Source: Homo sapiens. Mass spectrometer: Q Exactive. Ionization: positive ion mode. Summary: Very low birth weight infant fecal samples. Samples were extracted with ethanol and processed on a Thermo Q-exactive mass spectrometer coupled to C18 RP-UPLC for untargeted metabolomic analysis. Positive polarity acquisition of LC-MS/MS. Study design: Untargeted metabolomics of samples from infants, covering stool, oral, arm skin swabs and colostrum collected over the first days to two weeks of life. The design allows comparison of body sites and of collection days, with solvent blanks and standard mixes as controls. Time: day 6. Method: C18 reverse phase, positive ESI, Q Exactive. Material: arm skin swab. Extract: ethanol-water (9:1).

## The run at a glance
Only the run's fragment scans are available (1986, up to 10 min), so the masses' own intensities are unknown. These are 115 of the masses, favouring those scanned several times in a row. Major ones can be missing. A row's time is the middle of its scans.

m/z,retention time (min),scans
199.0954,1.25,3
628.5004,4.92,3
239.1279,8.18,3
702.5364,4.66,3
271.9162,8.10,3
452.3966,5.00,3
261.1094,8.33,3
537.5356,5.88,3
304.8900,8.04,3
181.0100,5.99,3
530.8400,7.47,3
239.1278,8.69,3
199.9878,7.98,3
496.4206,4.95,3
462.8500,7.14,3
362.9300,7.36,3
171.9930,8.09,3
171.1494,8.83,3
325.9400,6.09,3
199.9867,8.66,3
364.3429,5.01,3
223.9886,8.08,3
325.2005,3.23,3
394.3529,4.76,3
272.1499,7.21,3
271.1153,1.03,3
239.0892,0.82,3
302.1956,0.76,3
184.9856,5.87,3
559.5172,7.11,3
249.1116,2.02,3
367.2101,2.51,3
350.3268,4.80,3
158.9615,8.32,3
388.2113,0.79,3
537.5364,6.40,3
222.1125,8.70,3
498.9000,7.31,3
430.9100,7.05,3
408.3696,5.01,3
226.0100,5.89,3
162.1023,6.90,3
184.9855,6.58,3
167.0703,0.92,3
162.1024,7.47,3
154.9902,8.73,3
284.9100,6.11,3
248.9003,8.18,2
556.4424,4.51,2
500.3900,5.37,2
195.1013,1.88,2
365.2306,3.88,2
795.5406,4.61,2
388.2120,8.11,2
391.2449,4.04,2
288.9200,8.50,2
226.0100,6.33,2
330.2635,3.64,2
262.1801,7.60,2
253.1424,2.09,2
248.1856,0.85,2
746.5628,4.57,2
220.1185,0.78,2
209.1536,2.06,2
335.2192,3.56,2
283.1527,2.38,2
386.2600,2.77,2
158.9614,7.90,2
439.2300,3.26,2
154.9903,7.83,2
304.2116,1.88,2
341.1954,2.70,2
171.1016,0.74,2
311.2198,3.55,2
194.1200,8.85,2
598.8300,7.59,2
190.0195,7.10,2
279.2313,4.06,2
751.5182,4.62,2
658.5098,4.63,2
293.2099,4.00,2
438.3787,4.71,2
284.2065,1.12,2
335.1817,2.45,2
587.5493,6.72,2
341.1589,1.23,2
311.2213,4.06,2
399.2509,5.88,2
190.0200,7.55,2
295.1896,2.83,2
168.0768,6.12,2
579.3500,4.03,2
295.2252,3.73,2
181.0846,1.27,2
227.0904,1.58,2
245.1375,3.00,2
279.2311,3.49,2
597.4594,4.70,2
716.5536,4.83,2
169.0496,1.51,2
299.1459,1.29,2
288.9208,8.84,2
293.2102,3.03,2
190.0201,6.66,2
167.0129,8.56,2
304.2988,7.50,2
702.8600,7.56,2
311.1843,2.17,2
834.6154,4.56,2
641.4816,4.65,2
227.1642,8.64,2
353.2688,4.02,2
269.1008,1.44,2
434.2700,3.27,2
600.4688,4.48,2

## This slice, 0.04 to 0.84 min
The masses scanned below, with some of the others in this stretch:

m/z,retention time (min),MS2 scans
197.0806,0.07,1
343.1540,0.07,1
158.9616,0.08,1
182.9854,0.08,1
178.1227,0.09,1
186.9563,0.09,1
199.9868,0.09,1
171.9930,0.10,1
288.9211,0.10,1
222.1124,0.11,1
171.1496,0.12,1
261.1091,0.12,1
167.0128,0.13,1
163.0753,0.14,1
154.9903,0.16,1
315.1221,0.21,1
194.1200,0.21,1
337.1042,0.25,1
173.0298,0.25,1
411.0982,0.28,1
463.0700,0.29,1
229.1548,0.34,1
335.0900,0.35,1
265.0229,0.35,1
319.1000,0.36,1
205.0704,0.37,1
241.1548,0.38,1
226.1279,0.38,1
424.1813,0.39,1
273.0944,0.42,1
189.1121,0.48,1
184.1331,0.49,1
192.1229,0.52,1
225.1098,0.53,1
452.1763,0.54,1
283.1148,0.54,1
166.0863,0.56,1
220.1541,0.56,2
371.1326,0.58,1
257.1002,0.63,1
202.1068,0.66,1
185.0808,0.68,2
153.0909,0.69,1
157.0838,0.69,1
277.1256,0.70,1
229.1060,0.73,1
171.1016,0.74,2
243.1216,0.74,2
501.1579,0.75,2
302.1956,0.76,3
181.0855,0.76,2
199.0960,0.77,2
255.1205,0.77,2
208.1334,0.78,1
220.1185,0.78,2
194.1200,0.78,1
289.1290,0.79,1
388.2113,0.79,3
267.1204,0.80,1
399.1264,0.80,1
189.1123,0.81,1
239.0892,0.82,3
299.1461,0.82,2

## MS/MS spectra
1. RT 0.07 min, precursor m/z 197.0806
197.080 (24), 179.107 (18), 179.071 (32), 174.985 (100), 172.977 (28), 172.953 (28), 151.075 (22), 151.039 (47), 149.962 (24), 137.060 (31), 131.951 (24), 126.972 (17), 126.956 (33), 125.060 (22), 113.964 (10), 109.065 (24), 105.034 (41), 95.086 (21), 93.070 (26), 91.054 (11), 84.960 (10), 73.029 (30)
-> The ion is C10H13O4+. (p = 1.00).
Possible structures for C10H12O4 [M+H]+ (probability):
Cantharidin, CC12C(=O)OC(=O)C1(C)C1CCC2O1, p=25%
Furanone A, CCCC1=C(C=CC(=O)O)C(=O)CO1, p=4%
7-methyl-2,8-dioxatricyclo[5.4.0.01,4]undecane-3,9-dione, CC12CCC3C(=O)OC31CCC(=O)O2, p=4%
none of these, p=67%
Annotated peaks:
m/z 73.029 C3H5O2+
m/z 91.054 C7H7+
m/z 93.070 C7H9+
m/z 95.086 C7H11+
m/z 105.034 C7H5O+
m/z 109.065 C7H9O+
m/z 125.060 C7H9O2+
m/z 137.060 C8H9O2+
m/z 151.039 C8H7O3+
m/z 151.075 C9H11O2+
m/z 179.071 C10H11O3+
m/z 197.080 C10H13O4+ precursor

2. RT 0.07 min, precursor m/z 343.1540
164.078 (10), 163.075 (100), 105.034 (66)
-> Tentatively Di(propylene glycol) dibenzoate, CC(COCC(C)OC(=O)c1ccccc1)OC(=O)c1ccccc1 (C20H22O5, [M+H]+). (p = 0.61). Likely class: Benzene and substituted derivatives.
Possible structures for C20H22O5 [M+H]+ (probability):
Di(propylene glycol) dibenzoate, CC(COCC(C)OC(=O)c1ccccc1)OC(=O)c1ccccc1, p=61%
2-(2-benzoyloxypropoxy)propyl benzoate, CC(COC(=O)c1ccccc1)OCC(C)OC(=O)c1ccccc1, p=11%
3-(3-benzoyloxypropoxy)propyl benzoate, O=C(OCCCOCCCOC(=O)c1ccccc1)c1ccccc1, p=10%
2-(1-benzoyloxypropan-2-yloxy)propyl benzoate, CC(COC(=O)c1ccccc1)OC(C)COC(=O)c1ccccc1, p=9%
none of these, p=9%
Annotated peaks:
m/z 105.034 C7H5O+
m/z 163.075 C10H11O2+

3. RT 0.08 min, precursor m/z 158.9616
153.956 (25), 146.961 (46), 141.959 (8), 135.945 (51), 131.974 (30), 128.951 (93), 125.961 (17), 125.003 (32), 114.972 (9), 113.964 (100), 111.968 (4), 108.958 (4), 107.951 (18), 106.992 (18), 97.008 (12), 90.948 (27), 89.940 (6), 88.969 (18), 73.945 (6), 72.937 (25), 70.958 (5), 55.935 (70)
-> Likely salt cluster ion. (p = 0.80)

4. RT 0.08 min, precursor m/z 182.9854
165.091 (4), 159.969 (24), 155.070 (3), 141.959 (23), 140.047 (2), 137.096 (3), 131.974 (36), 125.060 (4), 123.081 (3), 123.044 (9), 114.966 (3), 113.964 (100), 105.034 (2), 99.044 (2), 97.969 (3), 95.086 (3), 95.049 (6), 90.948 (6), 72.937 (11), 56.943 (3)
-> Likely inorganic or metal-containing ion. (p = 0.80)

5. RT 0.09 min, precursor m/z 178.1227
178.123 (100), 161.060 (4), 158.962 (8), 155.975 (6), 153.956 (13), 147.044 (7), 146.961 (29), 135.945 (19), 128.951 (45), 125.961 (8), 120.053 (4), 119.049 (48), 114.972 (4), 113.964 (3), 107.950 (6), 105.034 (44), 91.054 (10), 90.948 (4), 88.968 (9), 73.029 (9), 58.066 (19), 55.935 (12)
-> Likely formula C11H16NO ([M]+, ion C11H16NO+).

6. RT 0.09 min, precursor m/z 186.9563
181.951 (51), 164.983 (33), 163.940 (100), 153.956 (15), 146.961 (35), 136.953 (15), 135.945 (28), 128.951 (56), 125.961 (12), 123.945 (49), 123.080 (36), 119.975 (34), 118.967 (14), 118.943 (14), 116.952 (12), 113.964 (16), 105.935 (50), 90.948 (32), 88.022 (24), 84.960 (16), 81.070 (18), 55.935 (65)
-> Likely inorganic or metal-containing ion. (p = 0.80)

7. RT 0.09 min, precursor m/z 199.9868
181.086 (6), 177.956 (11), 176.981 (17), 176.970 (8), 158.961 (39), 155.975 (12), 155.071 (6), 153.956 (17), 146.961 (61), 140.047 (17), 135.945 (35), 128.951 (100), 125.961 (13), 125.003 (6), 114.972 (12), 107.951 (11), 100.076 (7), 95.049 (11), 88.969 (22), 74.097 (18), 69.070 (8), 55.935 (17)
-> Likely inorganic or metal-containing ion. (p = 0.80)

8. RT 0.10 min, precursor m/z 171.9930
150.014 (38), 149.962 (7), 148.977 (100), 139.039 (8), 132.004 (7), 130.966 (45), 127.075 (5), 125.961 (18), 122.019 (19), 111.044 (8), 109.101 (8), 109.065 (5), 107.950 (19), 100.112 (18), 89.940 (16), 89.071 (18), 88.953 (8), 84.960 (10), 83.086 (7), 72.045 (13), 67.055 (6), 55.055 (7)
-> Likely iron adduct ion: FeC4H8N2O2+. This scan alone may not settle the call. (p = 0.92)

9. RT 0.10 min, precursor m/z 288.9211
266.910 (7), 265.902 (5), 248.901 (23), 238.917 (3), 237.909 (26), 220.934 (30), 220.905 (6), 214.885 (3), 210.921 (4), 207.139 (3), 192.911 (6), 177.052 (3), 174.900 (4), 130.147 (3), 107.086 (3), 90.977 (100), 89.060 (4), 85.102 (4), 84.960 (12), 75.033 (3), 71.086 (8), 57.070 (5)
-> Likely inorganic or metal-containing ion. (p = 0.80)

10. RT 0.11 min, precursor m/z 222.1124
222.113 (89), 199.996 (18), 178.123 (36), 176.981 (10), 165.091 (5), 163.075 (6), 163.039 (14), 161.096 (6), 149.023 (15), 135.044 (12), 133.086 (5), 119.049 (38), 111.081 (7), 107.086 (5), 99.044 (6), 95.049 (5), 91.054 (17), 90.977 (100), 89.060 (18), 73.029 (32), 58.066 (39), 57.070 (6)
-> Best ion formula, uncertain: C12H16NO3+. (p = 0.61).
Annotated peaks:
m/z 57.070 C4H9+
m/z 58.066 C3H8N+
m/z 73.029 C3H5O2+
m/z 91.054 C7H7+
m/z 95.049 C6H7O+
m/z 99.044 C5H7O2+
m/z 107.086 C8H11+
m/z 111.081 C7H11O+
m/z 119.049 C8H7O+
m/z 135.044 C8H7O2+
m/z 149.023 C8H5O3+
m/z 161.096 C11H13O+
m/z 163.039 C9H7O3+
m/z 163.075 C10H11O2+
m/z 165.091 C10H13O2+
m/z 178.123 C11H16NO+
m/z 222.113 C12H16NO3+ precursor

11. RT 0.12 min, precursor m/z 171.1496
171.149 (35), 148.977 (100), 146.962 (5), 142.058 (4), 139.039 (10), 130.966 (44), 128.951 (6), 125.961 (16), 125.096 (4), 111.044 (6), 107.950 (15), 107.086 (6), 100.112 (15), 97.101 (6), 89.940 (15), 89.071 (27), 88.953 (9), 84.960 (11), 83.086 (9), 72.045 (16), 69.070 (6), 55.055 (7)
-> Best ion formula, uncertain: C9H19N2O+. Much of the strong signal is not assigned to this ion.

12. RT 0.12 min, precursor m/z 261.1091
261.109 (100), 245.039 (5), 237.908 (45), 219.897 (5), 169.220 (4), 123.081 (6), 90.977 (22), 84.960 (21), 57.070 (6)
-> The ion is C13H18NaO4+. Another ion of the same compound would help confirm this.

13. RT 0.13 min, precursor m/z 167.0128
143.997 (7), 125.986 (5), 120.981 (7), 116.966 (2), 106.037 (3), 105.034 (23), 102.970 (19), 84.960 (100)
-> Likely inorganic or metal-containing ion. (p = 0.80)

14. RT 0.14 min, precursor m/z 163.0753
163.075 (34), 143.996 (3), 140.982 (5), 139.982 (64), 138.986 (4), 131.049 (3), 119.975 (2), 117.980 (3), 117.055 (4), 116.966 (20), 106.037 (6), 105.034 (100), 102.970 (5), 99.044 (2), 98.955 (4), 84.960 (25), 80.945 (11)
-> The ion is C10H11O2+. Possibly formed in the source.

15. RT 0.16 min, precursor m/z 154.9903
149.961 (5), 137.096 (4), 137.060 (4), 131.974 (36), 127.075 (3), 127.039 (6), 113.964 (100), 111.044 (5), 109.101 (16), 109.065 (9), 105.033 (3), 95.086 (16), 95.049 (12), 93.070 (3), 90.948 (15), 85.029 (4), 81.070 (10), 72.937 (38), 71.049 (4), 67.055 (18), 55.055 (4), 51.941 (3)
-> Likely iron adduct ion: FeC4H7N2O+. (p = 0.95)

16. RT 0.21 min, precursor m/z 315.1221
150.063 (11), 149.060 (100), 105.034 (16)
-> Likely Diethylene glycol dibenzoate, O=C(OCCOCCOC(=O)c1ccccc1)c1ccccc1 (C18H18O5, [M+H]+). (p = 0.84).
Possible structures for C18H18O5 [M+H]+ (probability):
Diethylene glycol dibenzoate, O=C(OCCOCCOC(=O)c1ccccc1)c1ccccc1, p=84%
none of these, p=16%
Annotated peaks:
m/z 105.034 C7H5O+ benzoyl
m/z 149.060 C9H9O2+ (piece *CCOC(=O)c1ccccc1)

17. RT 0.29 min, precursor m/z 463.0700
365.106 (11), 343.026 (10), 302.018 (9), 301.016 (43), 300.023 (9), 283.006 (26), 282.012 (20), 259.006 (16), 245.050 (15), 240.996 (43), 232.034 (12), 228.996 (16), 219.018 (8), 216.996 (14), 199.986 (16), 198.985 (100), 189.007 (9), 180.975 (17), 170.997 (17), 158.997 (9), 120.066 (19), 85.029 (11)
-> Mass differences fit C6H10O5 to 301.016, C6H12O6 to 283.006. By mass alone: 120.066 C4H10NO3+, 85.029 C4H5O2+.

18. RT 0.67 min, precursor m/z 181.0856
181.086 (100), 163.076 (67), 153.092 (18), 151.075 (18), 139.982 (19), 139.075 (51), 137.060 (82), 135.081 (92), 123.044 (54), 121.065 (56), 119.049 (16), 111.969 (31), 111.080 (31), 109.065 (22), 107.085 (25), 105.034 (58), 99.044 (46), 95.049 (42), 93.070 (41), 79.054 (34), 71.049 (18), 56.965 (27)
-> The ion is C10H13O3+. (p = 1.00).
Annotated peaks:
m/z 71.049 C4H7O+
m/z 79.054 C6H7+
m/z 93.070 C7H9+
m/z 95.049 C6H7O+
m/z 99.044 C5H7O2+
m/z 105.034 C7H5O+
m/z 107.085 C8H11+
m/z 109.065 C7H9O+
m/z 111.080 C7H11O+
m/z 119.049 C8H7O+
m/z 121.065 C8H9O+
m/z 123.044 C7H7O2+
m/z 135.081 C9H11O+
m/z 137.060 C8H9O2+
m/z 139.075 C8H11O2+
m/z 151.075 C9H11O2+
m/z 153.092 C9H13O2+
m/z 163.076 C10H11O2+
m/z 181.086 C10H13O3+ precursor

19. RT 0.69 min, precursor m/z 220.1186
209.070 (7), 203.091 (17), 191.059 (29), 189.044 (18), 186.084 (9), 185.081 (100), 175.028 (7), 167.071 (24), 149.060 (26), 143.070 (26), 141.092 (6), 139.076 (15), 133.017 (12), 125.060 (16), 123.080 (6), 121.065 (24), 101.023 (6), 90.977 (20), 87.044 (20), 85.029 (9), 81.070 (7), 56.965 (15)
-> Likely formula C9H14O5 ([M+NH4]+, ion C9H18NO5+). (p = 0.95).
Possible structures for C9H14O5 [M+NH4]+ (probability):
3-hydroxy-4-(6-oxooxan-2-yl)butanoic acid, O=C(O)CC(O)CC1CCCC(=O)O1, p=4%
4-oxononanedioic acid, O=C(O)CCCCC(=O)CCC(=O)O, p=4%
O=C(O)CCC1CCC(CC(=O)O)O1 (in silico), p=3%
none of these, p=89%
Annotated peaks:
m/z 81.070 C6H9+
m/z 85.029 C4H5O2+
m/z 87.044 C4H7O2+
m/z 101.023 C4H5O3+
m/z 121.065 C8H9O+
m/z 125.060 C7H9O2+
m/z 139.076 C8H11O2+
m/z 141.092 C8H13O2+
m/z 143.070 C7H11O3+
m/z 149.060 C9H9O2+
m/z 167.071 C9H11O3+
m/z 185.081 C9H13O4+
m/z 203.091 C9H15O5+

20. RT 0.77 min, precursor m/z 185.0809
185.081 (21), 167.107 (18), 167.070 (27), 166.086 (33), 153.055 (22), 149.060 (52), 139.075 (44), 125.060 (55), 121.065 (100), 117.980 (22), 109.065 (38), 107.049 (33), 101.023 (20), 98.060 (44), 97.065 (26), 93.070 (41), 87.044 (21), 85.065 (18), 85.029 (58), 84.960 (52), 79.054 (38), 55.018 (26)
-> The ion is C9H13O4+. (p = 1.00).
Annotated peaks:
m/z 55.018 C3H3O+
m/z 79.054 C6H7+
m/z 85.029 C4H5O2+
m/z 85.065 C5H9O+
m/z 87.044 C4H7O2+
m/z 93.070 C7H9+
m/z 97.065 C6H9O+
m/z 101.023 C4H5O3+
m/z 107.049 C7H7O+
m/z 109.065 C7H9O+
m/z 121.065 C8H9O+
m/z 125.060 C7H9O2+
m/z 139.075 C8H11O2+
m/z 149.060 C9H9O2+
m/z 153.055 C8H9O3+
m/z 167.070 C9H11O3+
m/z 185.081 C9H13O4+ precursor

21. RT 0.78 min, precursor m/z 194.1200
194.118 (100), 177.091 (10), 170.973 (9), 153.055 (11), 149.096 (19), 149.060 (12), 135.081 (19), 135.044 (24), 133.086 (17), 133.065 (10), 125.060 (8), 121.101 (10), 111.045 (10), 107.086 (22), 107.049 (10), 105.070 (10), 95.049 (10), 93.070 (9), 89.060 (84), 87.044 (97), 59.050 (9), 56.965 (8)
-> The ion is C11H16NO2+. (p = 0.92).
Annotated peaks:
m/z 59.050 C3H7O+
m/z 87.044 C4H7O2+
m/z 93.070 C7H9+
m/z 95.049 C6H7O+
m/z 105.070 C8H9+
m/z 107.049 C7H7O+
m/z 107.086 C8H11+
m/z 111.045 C6H7O2+
m/z 121.101 C9H13+
m/z 125.060 C7H9O2+
m/z 133.065 C9H9O+
m/z 135.044 C8H7O2+
m/z 135.081 C9H11O+
m/z 149.060 C9H9O2+
m/z 149.096 C10H13O+
m/z 177.091 C11H13O2+
m/z 194.118 C11H16NO2+ precursor

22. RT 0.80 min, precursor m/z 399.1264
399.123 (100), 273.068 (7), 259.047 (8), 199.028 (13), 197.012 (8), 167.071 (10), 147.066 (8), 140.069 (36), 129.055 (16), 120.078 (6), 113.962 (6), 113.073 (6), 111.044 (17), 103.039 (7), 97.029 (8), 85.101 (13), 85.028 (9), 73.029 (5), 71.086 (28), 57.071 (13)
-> By mass alone: 129.055 C6H9O3+, 103.039 C4H7O3+, 85.101 C6H13+, 85.028 C4H5O2+, 73.029 C3H5O2+, 71.086 C5H11+, 57.071 C4H9+. Ranked ion formulas (unconfirmed): C12H24N4O9P+ 0.15.

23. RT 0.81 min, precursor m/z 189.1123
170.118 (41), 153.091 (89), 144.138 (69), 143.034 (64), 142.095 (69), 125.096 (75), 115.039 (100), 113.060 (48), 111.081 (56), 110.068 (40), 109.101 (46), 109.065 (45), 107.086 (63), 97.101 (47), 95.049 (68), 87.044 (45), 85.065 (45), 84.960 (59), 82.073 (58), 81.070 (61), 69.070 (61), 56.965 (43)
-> The ion is C9H17O4+. (p = 1.00).
Annotated peaks:
m/z 69.070 C5H9+
m/z 81.070 C6H9+
m/z 85.065 C5H9O+
m/z 87.044 C4H7O2+
m/z 95.049 C6H7O+
m/z 97.101 C7H13+
m/z 107.086 C8H11+
m/z 109.065 C7H9O+
m/z 109.101 C8H13+
m/z 111.081 C7H11O+
m/z 113.060 C6H9O2+
m/z 115.039 C5H7O3+
m/z 153.091 C9H13O2+

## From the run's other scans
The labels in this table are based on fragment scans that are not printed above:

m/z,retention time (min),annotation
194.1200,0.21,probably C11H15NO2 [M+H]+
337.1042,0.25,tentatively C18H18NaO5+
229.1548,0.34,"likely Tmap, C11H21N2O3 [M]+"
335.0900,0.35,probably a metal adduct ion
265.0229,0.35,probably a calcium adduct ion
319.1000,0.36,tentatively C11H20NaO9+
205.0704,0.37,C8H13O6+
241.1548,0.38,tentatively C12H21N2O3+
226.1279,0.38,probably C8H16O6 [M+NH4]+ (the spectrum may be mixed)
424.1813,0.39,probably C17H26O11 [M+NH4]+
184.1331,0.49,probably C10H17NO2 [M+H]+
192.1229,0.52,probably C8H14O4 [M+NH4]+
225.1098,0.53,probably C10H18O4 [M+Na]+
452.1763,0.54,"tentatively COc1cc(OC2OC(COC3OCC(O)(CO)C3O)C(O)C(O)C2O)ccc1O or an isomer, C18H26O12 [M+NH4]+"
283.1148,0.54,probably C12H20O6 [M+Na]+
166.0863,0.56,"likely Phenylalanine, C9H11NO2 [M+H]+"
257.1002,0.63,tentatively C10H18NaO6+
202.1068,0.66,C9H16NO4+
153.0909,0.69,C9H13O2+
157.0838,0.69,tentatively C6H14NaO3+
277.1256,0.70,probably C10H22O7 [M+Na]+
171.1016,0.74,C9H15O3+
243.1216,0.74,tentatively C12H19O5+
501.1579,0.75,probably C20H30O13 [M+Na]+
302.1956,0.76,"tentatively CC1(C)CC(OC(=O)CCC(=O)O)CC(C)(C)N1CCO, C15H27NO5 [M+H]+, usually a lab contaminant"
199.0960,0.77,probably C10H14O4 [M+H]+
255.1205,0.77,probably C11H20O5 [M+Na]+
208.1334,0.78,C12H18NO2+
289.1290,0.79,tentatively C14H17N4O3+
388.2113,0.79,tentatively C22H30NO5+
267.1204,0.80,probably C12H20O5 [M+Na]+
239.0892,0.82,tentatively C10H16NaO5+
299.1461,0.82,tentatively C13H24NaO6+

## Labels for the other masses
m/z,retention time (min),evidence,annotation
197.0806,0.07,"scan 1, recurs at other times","C10H13O4+ (perhaps background, or a peak's tail)"
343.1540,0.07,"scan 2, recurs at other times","tentatively Di(propylene glycol) dibenzoate, C20H22O5 [M+H]+, usually a lab contaminant (perhaps background, or a peak's tail)"
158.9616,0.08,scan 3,probably a salt cluster ion
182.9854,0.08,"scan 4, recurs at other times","probably an inorganic or metal-containing ion (perhaps background, or a peak's tail)"
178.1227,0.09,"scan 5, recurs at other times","probably C11H16NO [M]+ (perhaps background, or a peak's tail)"
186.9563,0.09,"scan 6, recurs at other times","probably an inorganic or metal-containing ion (perhaps background, or a peak's tail)"
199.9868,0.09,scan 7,probably an inorganic or metal-containing ion
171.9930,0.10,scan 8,probably an iron adduct ion
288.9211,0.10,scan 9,probably an inorganic or metal-containing ion
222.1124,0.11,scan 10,tentatively C12H16NO3+
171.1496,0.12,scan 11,tentatively C9H19N2O+ (the spectrum may be mixed)
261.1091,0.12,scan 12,probably C13H18NaO4+
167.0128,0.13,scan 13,probably an inorganic or metal-containing ion
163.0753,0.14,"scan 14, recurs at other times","probably C10H11O2+ (perhaps background, or a peak's tail)"
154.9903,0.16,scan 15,probably an iron adduct ion
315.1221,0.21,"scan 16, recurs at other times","likely Diethylene glycol dibenzoate, C18H18O5 [M+H]+, usually a lab contaminant (perhaps background, or a peak's tail)"
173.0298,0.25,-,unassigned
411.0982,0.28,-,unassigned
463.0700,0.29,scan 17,unassigned
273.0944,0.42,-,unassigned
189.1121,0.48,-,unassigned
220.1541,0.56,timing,probably [M+NH4]+ of the molecule that gives 225.1098 (C10H18O4)
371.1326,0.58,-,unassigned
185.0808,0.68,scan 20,C9H13O4+
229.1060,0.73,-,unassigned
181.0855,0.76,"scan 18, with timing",probably [M+H-H2O]+ of the molecule that gives 199.0960 (C10H14O4)
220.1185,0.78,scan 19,probably C9H14O5 [M+NH4]+
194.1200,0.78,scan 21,C11H16NO2+
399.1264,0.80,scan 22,unassigned
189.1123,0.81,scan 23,C9H17O4+

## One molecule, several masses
- At 0.53 min, 2 masses probably come from one molecule, C10H18O4: 225.1098 [M+Na]+ and 220.1541 [M+NH4]+.
- At 0.77 min, 2 masses probably come from one molecule, C10H14O4: 199.0960 [M+H]+ and 181.0855 [M+H-H2O]+.